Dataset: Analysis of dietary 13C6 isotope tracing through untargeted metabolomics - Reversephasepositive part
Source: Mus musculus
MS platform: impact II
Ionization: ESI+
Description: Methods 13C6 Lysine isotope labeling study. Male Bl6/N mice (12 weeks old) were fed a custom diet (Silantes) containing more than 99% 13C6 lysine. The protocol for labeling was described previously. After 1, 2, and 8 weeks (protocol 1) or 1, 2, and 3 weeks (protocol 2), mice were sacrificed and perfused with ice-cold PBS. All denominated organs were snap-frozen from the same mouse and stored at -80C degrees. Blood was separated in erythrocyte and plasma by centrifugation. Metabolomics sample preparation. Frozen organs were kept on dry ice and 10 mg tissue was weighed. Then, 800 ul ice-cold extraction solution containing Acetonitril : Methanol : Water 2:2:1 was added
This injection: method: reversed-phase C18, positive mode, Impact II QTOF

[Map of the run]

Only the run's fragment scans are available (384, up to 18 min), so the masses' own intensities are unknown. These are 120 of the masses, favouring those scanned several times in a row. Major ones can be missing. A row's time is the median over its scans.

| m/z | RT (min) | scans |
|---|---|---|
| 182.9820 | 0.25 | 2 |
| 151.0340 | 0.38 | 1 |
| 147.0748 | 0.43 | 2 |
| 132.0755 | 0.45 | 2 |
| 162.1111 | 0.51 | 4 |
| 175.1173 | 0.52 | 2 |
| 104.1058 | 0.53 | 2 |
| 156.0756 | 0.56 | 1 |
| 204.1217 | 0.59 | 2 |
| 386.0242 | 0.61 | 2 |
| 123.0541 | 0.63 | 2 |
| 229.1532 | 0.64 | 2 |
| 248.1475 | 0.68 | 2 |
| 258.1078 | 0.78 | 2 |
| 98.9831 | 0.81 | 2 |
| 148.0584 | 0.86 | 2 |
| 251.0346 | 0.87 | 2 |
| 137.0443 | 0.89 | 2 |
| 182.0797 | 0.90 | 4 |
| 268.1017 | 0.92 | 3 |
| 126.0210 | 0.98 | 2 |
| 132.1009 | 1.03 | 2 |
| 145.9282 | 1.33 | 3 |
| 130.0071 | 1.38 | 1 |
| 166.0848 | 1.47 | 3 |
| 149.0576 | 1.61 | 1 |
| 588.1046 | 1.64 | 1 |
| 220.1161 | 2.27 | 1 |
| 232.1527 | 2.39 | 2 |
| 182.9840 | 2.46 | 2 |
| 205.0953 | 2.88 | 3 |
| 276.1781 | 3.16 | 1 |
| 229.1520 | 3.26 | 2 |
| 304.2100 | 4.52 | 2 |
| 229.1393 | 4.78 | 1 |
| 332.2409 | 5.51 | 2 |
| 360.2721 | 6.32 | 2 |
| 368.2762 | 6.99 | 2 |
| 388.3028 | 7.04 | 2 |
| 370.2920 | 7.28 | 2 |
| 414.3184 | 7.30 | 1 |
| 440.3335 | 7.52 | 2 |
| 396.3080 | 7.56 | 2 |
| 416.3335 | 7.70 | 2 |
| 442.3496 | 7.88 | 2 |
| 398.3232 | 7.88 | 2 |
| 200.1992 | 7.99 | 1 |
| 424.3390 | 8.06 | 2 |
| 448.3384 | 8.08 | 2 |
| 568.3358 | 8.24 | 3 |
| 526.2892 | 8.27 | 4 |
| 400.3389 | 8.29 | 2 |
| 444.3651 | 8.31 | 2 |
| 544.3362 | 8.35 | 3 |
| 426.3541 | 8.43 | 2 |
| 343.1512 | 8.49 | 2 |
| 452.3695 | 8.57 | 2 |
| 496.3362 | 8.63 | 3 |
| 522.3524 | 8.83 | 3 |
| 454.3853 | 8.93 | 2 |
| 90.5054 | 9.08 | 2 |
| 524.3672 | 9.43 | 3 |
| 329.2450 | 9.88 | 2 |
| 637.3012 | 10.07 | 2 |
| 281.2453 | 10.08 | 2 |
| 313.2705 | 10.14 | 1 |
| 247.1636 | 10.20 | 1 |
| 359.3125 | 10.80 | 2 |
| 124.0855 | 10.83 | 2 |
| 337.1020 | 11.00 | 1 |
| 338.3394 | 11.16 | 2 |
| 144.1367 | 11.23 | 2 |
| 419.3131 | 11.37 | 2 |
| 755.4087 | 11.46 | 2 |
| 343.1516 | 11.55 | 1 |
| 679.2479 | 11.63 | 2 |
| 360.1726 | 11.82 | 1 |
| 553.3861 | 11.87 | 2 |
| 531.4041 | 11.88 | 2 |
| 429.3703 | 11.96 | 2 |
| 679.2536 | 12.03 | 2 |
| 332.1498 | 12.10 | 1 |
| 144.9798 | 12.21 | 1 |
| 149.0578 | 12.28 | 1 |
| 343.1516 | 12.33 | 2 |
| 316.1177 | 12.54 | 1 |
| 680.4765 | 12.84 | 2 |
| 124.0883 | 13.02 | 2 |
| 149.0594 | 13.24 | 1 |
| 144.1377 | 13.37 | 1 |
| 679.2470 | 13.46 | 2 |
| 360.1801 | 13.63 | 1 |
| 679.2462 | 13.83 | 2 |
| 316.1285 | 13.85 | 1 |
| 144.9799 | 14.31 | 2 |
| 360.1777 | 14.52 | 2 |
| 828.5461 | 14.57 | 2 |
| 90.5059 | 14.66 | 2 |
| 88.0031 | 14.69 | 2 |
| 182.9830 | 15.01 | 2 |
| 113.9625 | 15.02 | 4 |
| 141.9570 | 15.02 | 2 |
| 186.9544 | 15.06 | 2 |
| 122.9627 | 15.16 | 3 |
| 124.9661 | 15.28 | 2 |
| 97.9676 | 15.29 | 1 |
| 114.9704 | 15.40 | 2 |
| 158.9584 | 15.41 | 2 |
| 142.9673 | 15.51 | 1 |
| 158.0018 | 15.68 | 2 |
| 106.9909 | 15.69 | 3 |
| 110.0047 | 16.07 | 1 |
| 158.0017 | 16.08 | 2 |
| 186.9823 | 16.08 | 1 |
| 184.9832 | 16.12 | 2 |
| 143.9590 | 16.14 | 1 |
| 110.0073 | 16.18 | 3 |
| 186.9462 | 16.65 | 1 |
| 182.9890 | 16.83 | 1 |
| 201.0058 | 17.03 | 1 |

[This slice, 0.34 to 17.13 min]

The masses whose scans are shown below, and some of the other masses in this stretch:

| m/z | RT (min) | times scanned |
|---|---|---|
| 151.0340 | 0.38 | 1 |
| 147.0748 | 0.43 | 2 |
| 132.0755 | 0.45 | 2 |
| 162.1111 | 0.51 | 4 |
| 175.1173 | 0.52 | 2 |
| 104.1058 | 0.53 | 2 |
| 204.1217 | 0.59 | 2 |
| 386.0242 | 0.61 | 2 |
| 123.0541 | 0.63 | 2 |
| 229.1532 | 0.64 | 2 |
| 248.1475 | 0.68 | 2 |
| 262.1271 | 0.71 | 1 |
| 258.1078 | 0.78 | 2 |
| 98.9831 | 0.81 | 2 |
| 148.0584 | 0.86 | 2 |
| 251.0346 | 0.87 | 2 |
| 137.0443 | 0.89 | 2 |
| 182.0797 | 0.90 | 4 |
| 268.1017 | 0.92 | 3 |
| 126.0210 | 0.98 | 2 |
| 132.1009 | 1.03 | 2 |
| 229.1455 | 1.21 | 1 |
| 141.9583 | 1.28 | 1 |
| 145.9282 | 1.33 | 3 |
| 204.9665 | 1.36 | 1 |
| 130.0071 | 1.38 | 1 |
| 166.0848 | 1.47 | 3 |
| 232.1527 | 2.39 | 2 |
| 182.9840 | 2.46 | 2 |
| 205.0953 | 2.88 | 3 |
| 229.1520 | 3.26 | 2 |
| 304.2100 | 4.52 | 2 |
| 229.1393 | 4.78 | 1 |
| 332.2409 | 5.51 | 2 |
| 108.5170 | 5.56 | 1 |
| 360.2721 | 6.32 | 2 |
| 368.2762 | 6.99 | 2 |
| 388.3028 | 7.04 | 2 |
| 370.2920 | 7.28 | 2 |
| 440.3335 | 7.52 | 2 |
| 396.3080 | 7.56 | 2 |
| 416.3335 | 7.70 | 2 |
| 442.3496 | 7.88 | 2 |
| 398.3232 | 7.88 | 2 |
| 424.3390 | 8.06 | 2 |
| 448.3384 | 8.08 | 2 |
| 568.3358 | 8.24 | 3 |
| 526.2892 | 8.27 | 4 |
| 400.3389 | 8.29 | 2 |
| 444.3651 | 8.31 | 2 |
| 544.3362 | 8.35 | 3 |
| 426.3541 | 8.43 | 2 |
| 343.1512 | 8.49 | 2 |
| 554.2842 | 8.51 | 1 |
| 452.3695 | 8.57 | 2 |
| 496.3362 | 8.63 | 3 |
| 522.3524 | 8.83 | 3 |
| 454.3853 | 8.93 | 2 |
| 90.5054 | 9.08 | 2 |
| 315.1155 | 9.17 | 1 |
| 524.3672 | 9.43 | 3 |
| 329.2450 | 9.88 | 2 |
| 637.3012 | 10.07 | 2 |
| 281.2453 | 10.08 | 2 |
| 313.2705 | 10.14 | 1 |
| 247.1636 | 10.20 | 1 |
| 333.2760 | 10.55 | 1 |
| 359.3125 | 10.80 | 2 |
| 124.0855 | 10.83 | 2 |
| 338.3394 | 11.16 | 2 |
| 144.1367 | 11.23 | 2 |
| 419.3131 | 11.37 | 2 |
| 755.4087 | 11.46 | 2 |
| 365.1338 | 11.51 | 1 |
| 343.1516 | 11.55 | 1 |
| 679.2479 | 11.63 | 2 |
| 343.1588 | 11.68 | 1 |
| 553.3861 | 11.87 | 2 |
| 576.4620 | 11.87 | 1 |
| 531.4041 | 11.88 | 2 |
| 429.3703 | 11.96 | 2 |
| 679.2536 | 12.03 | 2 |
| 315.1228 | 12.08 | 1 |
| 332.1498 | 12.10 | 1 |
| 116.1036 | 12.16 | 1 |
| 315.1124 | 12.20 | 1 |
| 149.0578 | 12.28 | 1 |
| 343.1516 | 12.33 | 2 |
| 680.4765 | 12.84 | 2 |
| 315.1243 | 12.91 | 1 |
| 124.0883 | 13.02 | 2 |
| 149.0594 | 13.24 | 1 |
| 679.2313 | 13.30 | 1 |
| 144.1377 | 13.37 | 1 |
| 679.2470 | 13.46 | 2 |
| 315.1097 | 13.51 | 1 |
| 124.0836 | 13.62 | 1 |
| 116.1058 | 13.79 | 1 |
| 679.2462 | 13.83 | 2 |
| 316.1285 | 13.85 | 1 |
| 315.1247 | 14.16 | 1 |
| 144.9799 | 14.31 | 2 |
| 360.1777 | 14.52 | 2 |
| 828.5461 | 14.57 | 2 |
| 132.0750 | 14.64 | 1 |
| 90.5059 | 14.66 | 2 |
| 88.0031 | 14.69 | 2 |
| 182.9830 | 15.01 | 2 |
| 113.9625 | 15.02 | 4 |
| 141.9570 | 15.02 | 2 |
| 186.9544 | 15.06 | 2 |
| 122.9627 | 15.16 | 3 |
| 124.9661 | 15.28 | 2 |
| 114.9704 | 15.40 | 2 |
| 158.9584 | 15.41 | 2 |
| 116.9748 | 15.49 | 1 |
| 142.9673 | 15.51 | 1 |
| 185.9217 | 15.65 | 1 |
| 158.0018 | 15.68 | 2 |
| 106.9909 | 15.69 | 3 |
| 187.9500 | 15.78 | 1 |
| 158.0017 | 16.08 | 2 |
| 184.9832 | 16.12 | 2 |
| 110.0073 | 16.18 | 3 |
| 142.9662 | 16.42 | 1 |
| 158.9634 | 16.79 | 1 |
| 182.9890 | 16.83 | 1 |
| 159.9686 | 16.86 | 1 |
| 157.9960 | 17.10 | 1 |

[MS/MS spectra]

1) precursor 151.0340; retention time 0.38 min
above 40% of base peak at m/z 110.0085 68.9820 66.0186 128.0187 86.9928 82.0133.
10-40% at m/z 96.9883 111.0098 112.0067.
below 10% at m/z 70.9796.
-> Reads as magnesium adduct ion (MgC5H7N2O2+).

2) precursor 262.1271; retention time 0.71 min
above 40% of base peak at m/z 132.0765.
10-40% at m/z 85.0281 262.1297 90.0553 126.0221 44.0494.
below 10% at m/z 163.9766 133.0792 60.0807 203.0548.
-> Best ion formula, uncertain: C11H20NO6+. Much of the strong signal is not assigned to this ion.

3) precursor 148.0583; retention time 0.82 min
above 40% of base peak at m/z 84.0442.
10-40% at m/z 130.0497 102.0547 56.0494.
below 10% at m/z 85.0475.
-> Precursor loses H2O to 130.0497, CH2O2 to 102.0547, CH2O2 + H2O to 84.0442. Small ions: 130.0497 C5H8NO3+, 102.0547 C4H8NO2+, 84.0442 C4H6NO+. Often a marker: 84.0442 (glutamate or glutamine fragment); isomers are possible. Formula: undetermined. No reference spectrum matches.

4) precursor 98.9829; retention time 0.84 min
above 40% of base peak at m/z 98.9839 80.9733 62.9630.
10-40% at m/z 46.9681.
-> Precursor loses H2O to 80.9733, 2 H2O to 62.9630. Formula: undetermined. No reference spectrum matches.

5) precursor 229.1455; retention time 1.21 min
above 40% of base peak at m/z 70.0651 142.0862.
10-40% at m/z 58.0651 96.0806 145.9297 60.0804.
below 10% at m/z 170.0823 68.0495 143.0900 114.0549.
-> Small ions: 96.0806 C6H10N+, 70.0651 C4H8N+, 68.0495 C4H6N+, 60.0804 C3H10N+, 58.0651 C3H8N+. Often a marker: 70.0651 (proline immonium); isomers are possible. Formula: undetermined. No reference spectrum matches.

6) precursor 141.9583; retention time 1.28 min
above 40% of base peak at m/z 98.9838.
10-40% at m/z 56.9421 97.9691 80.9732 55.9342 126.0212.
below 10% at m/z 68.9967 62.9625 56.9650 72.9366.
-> Reads as inorganic or metal-containing ion.

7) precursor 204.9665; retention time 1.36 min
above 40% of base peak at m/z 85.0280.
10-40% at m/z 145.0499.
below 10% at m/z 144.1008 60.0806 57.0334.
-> Formula: undetermined. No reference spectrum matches.

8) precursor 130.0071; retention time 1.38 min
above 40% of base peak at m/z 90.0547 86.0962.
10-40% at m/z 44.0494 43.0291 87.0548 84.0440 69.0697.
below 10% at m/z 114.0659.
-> Formula: undetermined. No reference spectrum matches.

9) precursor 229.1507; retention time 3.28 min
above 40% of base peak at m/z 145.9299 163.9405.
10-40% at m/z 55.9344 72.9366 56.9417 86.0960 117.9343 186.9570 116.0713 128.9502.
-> Reads as inorganic or metal-containing ion.

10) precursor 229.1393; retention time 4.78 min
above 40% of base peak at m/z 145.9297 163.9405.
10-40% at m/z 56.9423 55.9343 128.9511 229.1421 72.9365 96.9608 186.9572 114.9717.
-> Reads as inorganic or metal-containing ion.

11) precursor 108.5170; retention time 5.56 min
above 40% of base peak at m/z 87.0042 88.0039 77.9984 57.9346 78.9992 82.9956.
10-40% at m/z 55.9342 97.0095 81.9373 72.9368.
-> Reads as inorganic or metal-containing ion. A better scan would help confirm this.

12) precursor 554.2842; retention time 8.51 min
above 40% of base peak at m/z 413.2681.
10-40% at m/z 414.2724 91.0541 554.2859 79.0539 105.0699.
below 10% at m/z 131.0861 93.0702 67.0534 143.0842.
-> Precursor loses C2H8NO4P to 413.2681. Small ions: 105.0699 C8H9+, 93.0702 C7H9+, 91.0541 C7H7+, 79.0539 C6H7+. Often a marker: 91.0541 (benzyl or tropylium); isomers are possible. Formula: undetermined. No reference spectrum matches.

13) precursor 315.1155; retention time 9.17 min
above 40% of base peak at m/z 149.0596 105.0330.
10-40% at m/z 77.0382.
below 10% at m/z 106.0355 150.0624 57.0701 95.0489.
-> Small ions: 77.0382 C6H5+. Candidate ion formulas, none certain: C13H19N2O7+, score 0.30. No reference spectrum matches.

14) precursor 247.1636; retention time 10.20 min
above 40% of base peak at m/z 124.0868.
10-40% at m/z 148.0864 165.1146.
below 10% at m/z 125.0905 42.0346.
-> Best ion formula, uncertain: C12H19N6+.
Fragment ions: 42.0346 C2H4N+ | 124.0868 C6H10N3+ | 148.0864 C8H10N3+ (loss of C4H9N3)

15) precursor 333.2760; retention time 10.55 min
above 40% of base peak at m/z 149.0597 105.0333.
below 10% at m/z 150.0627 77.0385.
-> Candidate ion formulas, none certain: C22H37O2+, score 0.81. Top candidate: [M+H]+ of C22H36O2. Assuming C22H37O2+: assigned ions: 149.0597 C9H9O2+, 105.0333 C7H5O+, 77.0385 C6H5+. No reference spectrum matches.

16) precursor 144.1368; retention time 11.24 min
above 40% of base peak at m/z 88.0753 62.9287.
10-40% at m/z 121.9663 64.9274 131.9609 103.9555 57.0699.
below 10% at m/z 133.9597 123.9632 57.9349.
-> C8H18NO+; most likely C8H17NO as [M+H]+. No structure assigned. Much of the strong signal is not assigned to this ion.

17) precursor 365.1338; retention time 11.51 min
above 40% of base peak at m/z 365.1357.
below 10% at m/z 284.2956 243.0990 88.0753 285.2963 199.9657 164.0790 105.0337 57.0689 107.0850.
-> Best ion formula, uncertain: C20H22NaO5+. A better scan would help confirm this.

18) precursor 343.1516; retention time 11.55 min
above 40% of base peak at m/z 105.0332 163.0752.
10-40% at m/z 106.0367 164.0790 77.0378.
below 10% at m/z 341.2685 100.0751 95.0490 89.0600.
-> [M+H]+ of C20H22O5; probably Di(propylene glycol) dibenzoate, CC(COCC(C)OC(=O)c1ccccc1)OC(=O)c1ccccc1 or a near isomer. Class: Benzene and substituted derivatives.
Candidates for C20H22O5 [M+H]+, with the chance of each: Di(propylene glycol) dibenzoate, CC(COCC(C)OC(=O)c1ccccc1)OC(=O)c1ccccc1, p=30% | 2-(2-benzoyloxypropoxy)propyl benzoate, CC(COC(=O)c1ccccc1)OCC(C)OC(=O)c1ccccc1, p=11% | 3-(3-benzoyloxypropoxy)propyl benzoate, O=C(OCCCOCCCOC(=O)c1ccccc1)c1ccccc1, p=10% | 2-(1-benzoyloxypropan-2-yloxy)propyl benzoate, CC(COC(=O)c1ccccc1)OC(C)COC(=O)c1ccccc1, p=9% | none of these, p=40%
Fragment ions: 77.0378 C6H5+ | 95.0490 C6H7O+ | 105.0332 C7H5O+ | 163.0752 C10H11O2+

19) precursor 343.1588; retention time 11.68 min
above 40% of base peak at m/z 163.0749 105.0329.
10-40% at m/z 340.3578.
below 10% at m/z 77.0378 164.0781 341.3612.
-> Small ions: 77.0378 C6H5+. Candidate ion formulas, none certain: C14H23N4O6+, score 0.44. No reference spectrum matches.

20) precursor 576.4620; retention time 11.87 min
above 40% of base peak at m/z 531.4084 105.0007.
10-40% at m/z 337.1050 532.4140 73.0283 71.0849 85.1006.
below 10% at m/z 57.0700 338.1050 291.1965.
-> C32H66NO5S+; most likely C32H62O5S as [M+NH4]+. No structure assigned.
Candidates for C32H62O5S [M+NH4]+, with the chance of each: CCCCCCCCCCCCCCOC(=O)CC[S+]([O-])CCC(=O)OCCCCCCCCCCCC (in silico), p=10% | none of these, p=90%
Fragment ions: 57.0700 C4H9+ | 71.0849 C5H11+ | 73.0283 C3H5O2+ | 85.1006 C6H13+ | 105.0007 C3H5O2S+ | 531.4084 C30H59O5S+ (loss of C2H7N)

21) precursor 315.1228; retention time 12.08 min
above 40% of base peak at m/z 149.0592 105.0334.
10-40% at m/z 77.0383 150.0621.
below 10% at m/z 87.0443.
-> Small ions: 77.0383 C6H5+. Candidate ion formulas, none certain: C17H20N2O2P+, score 0.41; C15H23O5S+, score 0.09. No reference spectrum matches.

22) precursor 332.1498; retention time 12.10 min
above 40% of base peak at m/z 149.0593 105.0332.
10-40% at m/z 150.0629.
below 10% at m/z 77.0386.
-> Small ions: 77.0386 C6H5+. Candidate ion formulas, none certain: C15H26NO5S+, score 0.40. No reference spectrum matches.

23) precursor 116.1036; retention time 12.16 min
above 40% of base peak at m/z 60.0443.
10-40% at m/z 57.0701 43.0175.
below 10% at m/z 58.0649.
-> Small ions: 58.0649 C3H8N+. Formula: undetermined. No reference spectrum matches.

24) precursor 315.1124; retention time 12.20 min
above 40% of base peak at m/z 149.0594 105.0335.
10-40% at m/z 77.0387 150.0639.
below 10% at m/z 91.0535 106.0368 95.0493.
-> Small ions: 91.0535 C7H7+, 77.0387 C6H5+. Candidate ion formulas, none certain: C19H20ClO2+, score 0.48. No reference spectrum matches.

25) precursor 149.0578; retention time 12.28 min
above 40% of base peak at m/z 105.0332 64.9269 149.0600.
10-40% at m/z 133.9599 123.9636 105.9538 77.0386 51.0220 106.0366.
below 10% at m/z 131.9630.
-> Composition C9H9O2+; not identified further. May be an in-source fragment.

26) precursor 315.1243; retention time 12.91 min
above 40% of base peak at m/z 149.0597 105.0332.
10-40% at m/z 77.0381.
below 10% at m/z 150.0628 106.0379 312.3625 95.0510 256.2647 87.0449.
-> Small ions: 77.0381 C6H5+. Candidate ion formulas, none certain: C18H20ClN2O+, score 0.18. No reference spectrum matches.

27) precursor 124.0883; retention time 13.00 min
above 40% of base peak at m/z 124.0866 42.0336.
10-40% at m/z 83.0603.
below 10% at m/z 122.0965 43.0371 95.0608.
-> Small ions: 95.0608 C5H7N2+, 83.0603 C4H7N2+, 42.0336 C2H4N+. Formula: undetermined. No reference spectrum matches.

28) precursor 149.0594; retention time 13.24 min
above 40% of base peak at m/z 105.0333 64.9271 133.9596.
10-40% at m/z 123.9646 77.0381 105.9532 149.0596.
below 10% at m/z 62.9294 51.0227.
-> C9H9O2+; most likely C9H8O2 as [M+H]+. No structure assigned. Much of the strong signal is not assigned to this ion.

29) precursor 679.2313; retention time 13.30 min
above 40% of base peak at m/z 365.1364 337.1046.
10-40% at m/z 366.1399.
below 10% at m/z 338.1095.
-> Candidate ion formulas, none certain: C34H40NaO13+, score 0.53. Top candidate: [M+Na]+ of C34H40O13. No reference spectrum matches.

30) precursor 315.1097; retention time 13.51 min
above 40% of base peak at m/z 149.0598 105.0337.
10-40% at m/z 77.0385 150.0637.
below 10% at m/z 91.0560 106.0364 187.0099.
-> Small ions: 77.0385 C6H5+. Candidate ion formulas, none certain: C12H19N4O4S+, score 0.21. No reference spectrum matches.

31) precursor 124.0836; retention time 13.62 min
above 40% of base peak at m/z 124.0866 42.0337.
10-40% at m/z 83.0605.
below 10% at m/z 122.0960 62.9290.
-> C6H10N3+; most likely C6H9N3 as [M+H]+. No structure assigned.
Candidates for C6H9N3 [M+H]+, with the chance of each: 3,3'-Iminobispropanenitrile, N#CCCNCCC#N, p=49% | 2,5-dimethylpyrimidin-4-amine, Cc1ncc(C)c(N)n1, p=9% | none of these, p=42%
Fragment ions: 42.0337 C2H4N+ (loss of C4H6N2) | 83.0605 C4H7N2+ (loss of C2H3N) | 124.0866 precursor

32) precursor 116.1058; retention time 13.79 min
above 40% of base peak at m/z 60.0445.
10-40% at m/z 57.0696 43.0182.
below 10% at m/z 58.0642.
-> Best ion formula, uncertain: C6H14NO+.
Candidates for C6H13NO [M+H]+, with the chance of each: N-(2-Methylpropyl)acetamide, CC(=O)NCC(C)C, p=11% | none of these, p=89%
Fragment ions: 43.0182 C2H3O+ (loss of C4H11N) | 57.0696 C4H9+ (loss of C2H5NO) | 58.0642 C3H8N+ (loss of C3H6O) | 60.0445 C2H6NO+ (loss of C4H8)

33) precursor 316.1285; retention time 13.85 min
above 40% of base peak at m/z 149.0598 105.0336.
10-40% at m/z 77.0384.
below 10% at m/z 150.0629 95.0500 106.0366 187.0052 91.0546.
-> Candidate ion formulas, none certain: C14H23NO5P+, score 0.61. Top candidate: [M+H]+ of C14H22NO5P. Assuming C14H23NO5P+: fragments: 149.0598 C9H9O2+, 105.0336 C7H5O+, 91.0546 C7H7+, 77.0384 C6H5+. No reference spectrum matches.

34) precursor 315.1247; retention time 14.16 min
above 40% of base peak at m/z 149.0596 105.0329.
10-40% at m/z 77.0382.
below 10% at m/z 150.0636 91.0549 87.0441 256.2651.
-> Small ions: 87.0441 C4H7O2+, 77.0382 C6H5+. Formula: undetermined. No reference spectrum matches.

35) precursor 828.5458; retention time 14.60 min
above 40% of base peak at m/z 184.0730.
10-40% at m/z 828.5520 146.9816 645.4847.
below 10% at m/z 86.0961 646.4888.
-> Best ion formula, uncertain: C46H80NNaO8P+.
Fragment ions: 86.0961 C5H12N+ | 146.9816 C2H5NaO4P+ | 828.5520 precursor

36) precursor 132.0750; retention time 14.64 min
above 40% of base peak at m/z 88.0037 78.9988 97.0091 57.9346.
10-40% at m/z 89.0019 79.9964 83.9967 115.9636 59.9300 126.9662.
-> Composition C4H10N3O2+; not identified further. A better scan would help confirm this. Much of the strong signal is not assigned to this ion.

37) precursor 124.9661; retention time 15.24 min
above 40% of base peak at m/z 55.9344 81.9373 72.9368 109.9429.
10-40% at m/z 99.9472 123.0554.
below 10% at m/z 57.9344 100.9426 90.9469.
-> Reads as inorganic or metal-containing ion.

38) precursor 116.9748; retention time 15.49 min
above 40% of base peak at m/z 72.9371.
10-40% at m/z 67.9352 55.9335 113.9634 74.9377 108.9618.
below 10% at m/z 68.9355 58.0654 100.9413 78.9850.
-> Reads as inorganic or metal-containing ion.

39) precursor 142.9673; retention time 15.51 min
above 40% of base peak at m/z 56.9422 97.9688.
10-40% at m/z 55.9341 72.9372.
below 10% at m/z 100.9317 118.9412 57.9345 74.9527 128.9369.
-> Reads as inorganic or metal-containing ion.

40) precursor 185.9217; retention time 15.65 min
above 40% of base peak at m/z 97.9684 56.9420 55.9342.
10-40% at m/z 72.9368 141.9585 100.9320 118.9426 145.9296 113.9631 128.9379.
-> Reads as inorganic or metal-containing ion.

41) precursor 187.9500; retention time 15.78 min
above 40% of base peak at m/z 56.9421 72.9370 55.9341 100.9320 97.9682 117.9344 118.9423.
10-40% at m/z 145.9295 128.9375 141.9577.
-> Reads as inorganic or metal-containing ion.

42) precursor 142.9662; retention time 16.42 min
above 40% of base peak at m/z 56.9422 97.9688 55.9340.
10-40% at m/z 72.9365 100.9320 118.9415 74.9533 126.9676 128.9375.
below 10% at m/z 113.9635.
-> Reads as inorganic or metal-containing ion.

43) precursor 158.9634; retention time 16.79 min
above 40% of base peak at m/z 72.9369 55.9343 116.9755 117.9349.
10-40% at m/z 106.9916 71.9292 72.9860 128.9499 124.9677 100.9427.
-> Reads as salt cluster ion.

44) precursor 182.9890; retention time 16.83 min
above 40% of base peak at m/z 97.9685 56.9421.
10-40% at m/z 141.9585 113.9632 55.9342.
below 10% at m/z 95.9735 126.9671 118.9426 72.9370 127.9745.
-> Reads as inorganic or metal-containing ion.

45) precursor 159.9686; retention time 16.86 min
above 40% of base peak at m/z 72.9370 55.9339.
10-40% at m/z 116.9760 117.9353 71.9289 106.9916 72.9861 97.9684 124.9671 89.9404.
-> Reads as inorganic or metal-containing ion.

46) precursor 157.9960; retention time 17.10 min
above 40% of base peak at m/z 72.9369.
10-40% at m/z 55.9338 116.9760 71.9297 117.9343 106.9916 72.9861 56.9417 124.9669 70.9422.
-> Reads as inorganic or metal-containing ion.

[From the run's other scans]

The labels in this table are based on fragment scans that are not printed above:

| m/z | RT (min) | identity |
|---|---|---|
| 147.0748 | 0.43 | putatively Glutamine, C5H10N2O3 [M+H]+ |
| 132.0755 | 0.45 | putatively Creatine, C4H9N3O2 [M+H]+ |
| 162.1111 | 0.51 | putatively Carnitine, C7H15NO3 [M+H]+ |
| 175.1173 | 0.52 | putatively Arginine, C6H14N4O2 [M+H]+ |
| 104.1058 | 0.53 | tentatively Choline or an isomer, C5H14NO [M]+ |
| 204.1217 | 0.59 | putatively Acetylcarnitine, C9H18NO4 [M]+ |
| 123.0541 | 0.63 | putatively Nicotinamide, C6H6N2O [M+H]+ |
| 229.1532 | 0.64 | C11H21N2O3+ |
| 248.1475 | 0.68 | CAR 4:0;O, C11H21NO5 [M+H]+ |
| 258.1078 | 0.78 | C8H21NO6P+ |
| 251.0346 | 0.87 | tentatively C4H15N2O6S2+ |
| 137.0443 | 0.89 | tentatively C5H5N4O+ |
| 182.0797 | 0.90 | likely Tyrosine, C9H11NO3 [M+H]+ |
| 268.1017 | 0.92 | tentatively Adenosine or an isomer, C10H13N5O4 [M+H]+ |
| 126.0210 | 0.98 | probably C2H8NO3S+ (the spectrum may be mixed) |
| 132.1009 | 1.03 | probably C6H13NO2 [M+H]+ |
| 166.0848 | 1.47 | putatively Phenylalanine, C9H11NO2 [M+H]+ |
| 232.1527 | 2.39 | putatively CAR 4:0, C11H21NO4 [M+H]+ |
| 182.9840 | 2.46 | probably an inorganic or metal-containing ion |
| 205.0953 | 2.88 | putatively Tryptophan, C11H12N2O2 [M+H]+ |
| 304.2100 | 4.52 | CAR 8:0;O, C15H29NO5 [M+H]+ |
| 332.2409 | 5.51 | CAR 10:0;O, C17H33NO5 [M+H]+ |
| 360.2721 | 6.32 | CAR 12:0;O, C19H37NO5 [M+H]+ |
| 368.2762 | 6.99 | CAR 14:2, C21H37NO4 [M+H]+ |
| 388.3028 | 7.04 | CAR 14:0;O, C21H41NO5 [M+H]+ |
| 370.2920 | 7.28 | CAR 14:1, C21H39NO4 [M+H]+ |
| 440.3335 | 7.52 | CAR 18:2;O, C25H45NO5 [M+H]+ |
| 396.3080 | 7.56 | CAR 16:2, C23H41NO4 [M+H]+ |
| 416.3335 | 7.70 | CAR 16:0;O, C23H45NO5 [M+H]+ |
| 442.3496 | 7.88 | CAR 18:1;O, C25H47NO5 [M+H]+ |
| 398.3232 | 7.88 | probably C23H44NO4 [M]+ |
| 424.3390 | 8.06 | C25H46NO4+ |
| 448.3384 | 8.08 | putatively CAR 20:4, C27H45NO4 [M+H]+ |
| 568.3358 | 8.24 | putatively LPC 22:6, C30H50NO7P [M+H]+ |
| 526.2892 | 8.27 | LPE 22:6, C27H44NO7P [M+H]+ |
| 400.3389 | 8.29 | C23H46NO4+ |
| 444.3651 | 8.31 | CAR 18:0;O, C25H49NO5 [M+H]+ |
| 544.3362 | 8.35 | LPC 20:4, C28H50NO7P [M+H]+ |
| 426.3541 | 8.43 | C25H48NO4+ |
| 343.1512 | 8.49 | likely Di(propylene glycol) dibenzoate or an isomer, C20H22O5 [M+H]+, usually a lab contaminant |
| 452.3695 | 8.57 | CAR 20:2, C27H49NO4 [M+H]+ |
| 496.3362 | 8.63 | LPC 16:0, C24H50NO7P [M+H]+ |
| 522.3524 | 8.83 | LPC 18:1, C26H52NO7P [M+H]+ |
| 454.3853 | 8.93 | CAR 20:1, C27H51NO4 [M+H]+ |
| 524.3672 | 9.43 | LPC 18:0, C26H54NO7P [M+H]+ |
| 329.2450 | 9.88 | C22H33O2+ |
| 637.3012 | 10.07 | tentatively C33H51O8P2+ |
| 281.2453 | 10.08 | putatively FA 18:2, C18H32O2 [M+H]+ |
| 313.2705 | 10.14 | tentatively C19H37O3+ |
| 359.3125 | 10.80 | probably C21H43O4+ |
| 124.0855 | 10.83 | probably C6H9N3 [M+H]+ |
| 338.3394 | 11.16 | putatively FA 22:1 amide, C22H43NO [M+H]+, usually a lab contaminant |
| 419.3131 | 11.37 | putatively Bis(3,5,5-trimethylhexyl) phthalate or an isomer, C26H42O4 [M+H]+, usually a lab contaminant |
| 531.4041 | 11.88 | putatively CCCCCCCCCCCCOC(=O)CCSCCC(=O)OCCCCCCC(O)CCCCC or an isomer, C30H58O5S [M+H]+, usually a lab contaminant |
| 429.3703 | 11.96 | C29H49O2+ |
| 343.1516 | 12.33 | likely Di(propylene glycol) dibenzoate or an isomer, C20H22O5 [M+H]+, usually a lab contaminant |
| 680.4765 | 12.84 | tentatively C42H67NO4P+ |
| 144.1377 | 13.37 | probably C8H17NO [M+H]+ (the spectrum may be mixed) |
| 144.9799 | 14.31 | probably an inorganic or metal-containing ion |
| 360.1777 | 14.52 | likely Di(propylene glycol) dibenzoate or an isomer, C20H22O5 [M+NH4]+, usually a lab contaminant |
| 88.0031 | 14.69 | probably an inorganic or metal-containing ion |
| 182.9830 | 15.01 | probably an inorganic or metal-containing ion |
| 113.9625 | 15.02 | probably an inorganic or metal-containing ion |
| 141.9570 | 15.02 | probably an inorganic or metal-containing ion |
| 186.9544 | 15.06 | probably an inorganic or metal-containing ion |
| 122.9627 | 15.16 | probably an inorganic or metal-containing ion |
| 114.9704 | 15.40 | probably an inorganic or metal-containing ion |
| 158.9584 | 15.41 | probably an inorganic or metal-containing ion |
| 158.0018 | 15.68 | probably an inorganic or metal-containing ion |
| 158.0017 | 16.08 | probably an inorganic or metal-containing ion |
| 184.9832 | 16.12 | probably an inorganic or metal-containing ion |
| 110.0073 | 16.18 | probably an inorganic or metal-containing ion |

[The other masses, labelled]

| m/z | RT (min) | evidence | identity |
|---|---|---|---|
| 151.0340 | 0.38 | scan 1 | probably a magnesium adduct ion |
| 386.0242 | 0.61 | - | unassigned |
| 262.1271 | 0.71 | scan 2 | tentatively C11H20NO6+ (the spectrum may be mixed) |
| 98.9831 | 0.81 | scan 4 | unassigned |
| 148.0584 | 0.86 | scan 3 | unassigned |
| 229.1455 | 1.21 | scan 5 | unassigned |
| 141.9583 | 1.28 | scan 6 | probably an inorganic or metal-containing ion |
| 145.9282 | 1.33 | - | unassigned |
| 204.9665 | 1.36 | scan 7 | unassigned |
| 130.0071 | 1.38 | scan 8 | unassigned |
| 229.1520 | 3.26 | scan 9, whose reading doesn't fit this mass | unassigned |
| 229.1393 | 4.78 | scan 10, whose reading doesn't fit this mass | unassigned |
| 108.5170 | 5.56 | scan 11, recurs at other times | probably an inorganic or metal-containing ion (perhaps background, or a peak's tail) |
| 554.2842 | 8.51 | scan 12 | unassigned |
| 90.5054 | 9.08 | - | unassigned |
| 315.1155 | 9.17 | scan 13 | unassigned |
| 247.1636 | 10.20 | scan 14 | tentatively C12H19N6+ |
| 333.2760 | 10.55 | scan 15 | unassigned |
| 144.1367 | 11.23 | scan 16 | probably C8H17NO [M+H]+ (the spectrum may be mixed) |
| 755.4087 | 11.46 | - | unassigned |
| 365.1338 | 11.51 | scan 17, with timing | probably [M+Na]+ of the molecule that gives 343.1516 (likely Di(propylene glycol) dibenzoate or an isomer), usually a lab contaminant |
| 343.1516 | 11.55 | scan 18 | likely Di(propylene glycol) dibenzoate or an isomer, C20H22O5 [M+H]+, usually a lab contaminant |
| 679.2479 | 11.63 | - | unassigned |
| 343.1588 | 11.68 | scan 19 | unassigned |
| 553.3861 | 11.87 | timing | probably [M+Na]+ of the molecule that gives 531.4041 (putatively CCCCCCCCCCCCOC(=O)CCSCCC(=O)OCCCCCCC(O)CCCCC or an isomer), usually a lab contaminant |
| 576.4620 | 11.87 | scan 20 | probably C32H62O5S [M+NH4]+ |
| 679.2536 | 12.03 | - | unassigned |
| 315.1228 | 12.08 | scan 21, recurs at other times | unassigned (perhaps background, or a peak's tail) |
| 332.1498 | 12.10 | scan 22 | unassigned |
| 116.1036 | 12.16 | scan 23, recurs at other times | unassigned (perhaps background, or a peak's tail) |
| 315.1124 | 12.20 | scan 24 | unassigned |
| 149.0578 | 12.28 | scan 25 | probably C9H9O2+ |
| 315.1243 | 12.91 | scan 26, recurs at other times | unassigned (perhaps background, or a peak's tail) |
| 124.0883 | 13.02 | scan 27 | unassigned |
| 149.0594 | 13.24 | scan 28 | probably C9H8O2 [M+H]+ (the spectrum may be mixed) |
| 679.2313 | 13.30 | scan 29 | unassigned |
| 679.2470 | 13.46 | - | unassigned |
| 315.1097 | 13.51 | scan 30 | unassigned |
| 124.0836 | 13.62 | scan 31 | probably C6H9N3 [M+H]+ |
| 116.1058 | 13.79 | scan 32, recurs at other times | tentatively C6H14NO+ (perhaps background, or a peak's tail) |
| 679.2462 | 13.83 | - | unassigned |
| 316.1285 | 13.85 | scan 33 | unassigned |
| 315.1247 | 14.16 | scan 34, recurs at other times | unassigned (perhaps background, or a peak's tail) |
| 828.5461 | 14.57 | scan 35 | tentatively C46H80NNaO8P+ |
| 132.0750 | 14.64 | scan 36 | probably C4H10N3O2+ (the spectrum may be mixed) |
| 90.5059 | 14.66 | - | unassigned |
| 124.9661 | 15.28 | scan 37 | probably an inorganic or metal-containing ion |
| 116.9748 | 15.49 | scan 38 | probably an inorganic or metal-containing ion |
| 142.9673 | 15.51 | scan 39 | probably an inorganic or metal-containing ion |
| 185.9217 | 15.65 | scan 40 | probably an inorganic or metal-containing ion |
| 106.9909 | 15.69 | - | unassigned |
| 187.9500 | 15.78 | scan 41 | probably an inorganic or metal-containing ion |
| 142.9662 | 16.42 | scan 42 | probably an inorganic or metal-containing ion |
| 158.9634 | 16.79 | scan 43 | probably a salt cluster ion |
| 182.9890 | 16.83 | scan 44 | probably an inorganic or metal-containing ion |
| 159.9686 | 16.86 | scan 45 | probably an inorganic or metal-containing ion |
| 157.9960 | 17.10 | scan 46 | probably an inorganic or metal-containing ion |

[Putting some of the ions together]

- At 11.55 min, 2 masses probably come from one molecule, likely Di(propylene glycol) dibenzoate or an isomer (C20H22O5), usually a lab contaminant: 343.1516 [M+H]+ and 365.1338 [M+Na]+.
- At 11.88 min, 2 masses probably come from one molecule, putatively CCCCCCCCCCCCOC(=O)CCSCCC(=O)OCCCCCCC(O)CCCCC or an isomer (C30H58O5S), usually a lab contaminant: 531.4041 [M+H]+ and 553.3861 [M+Na]+.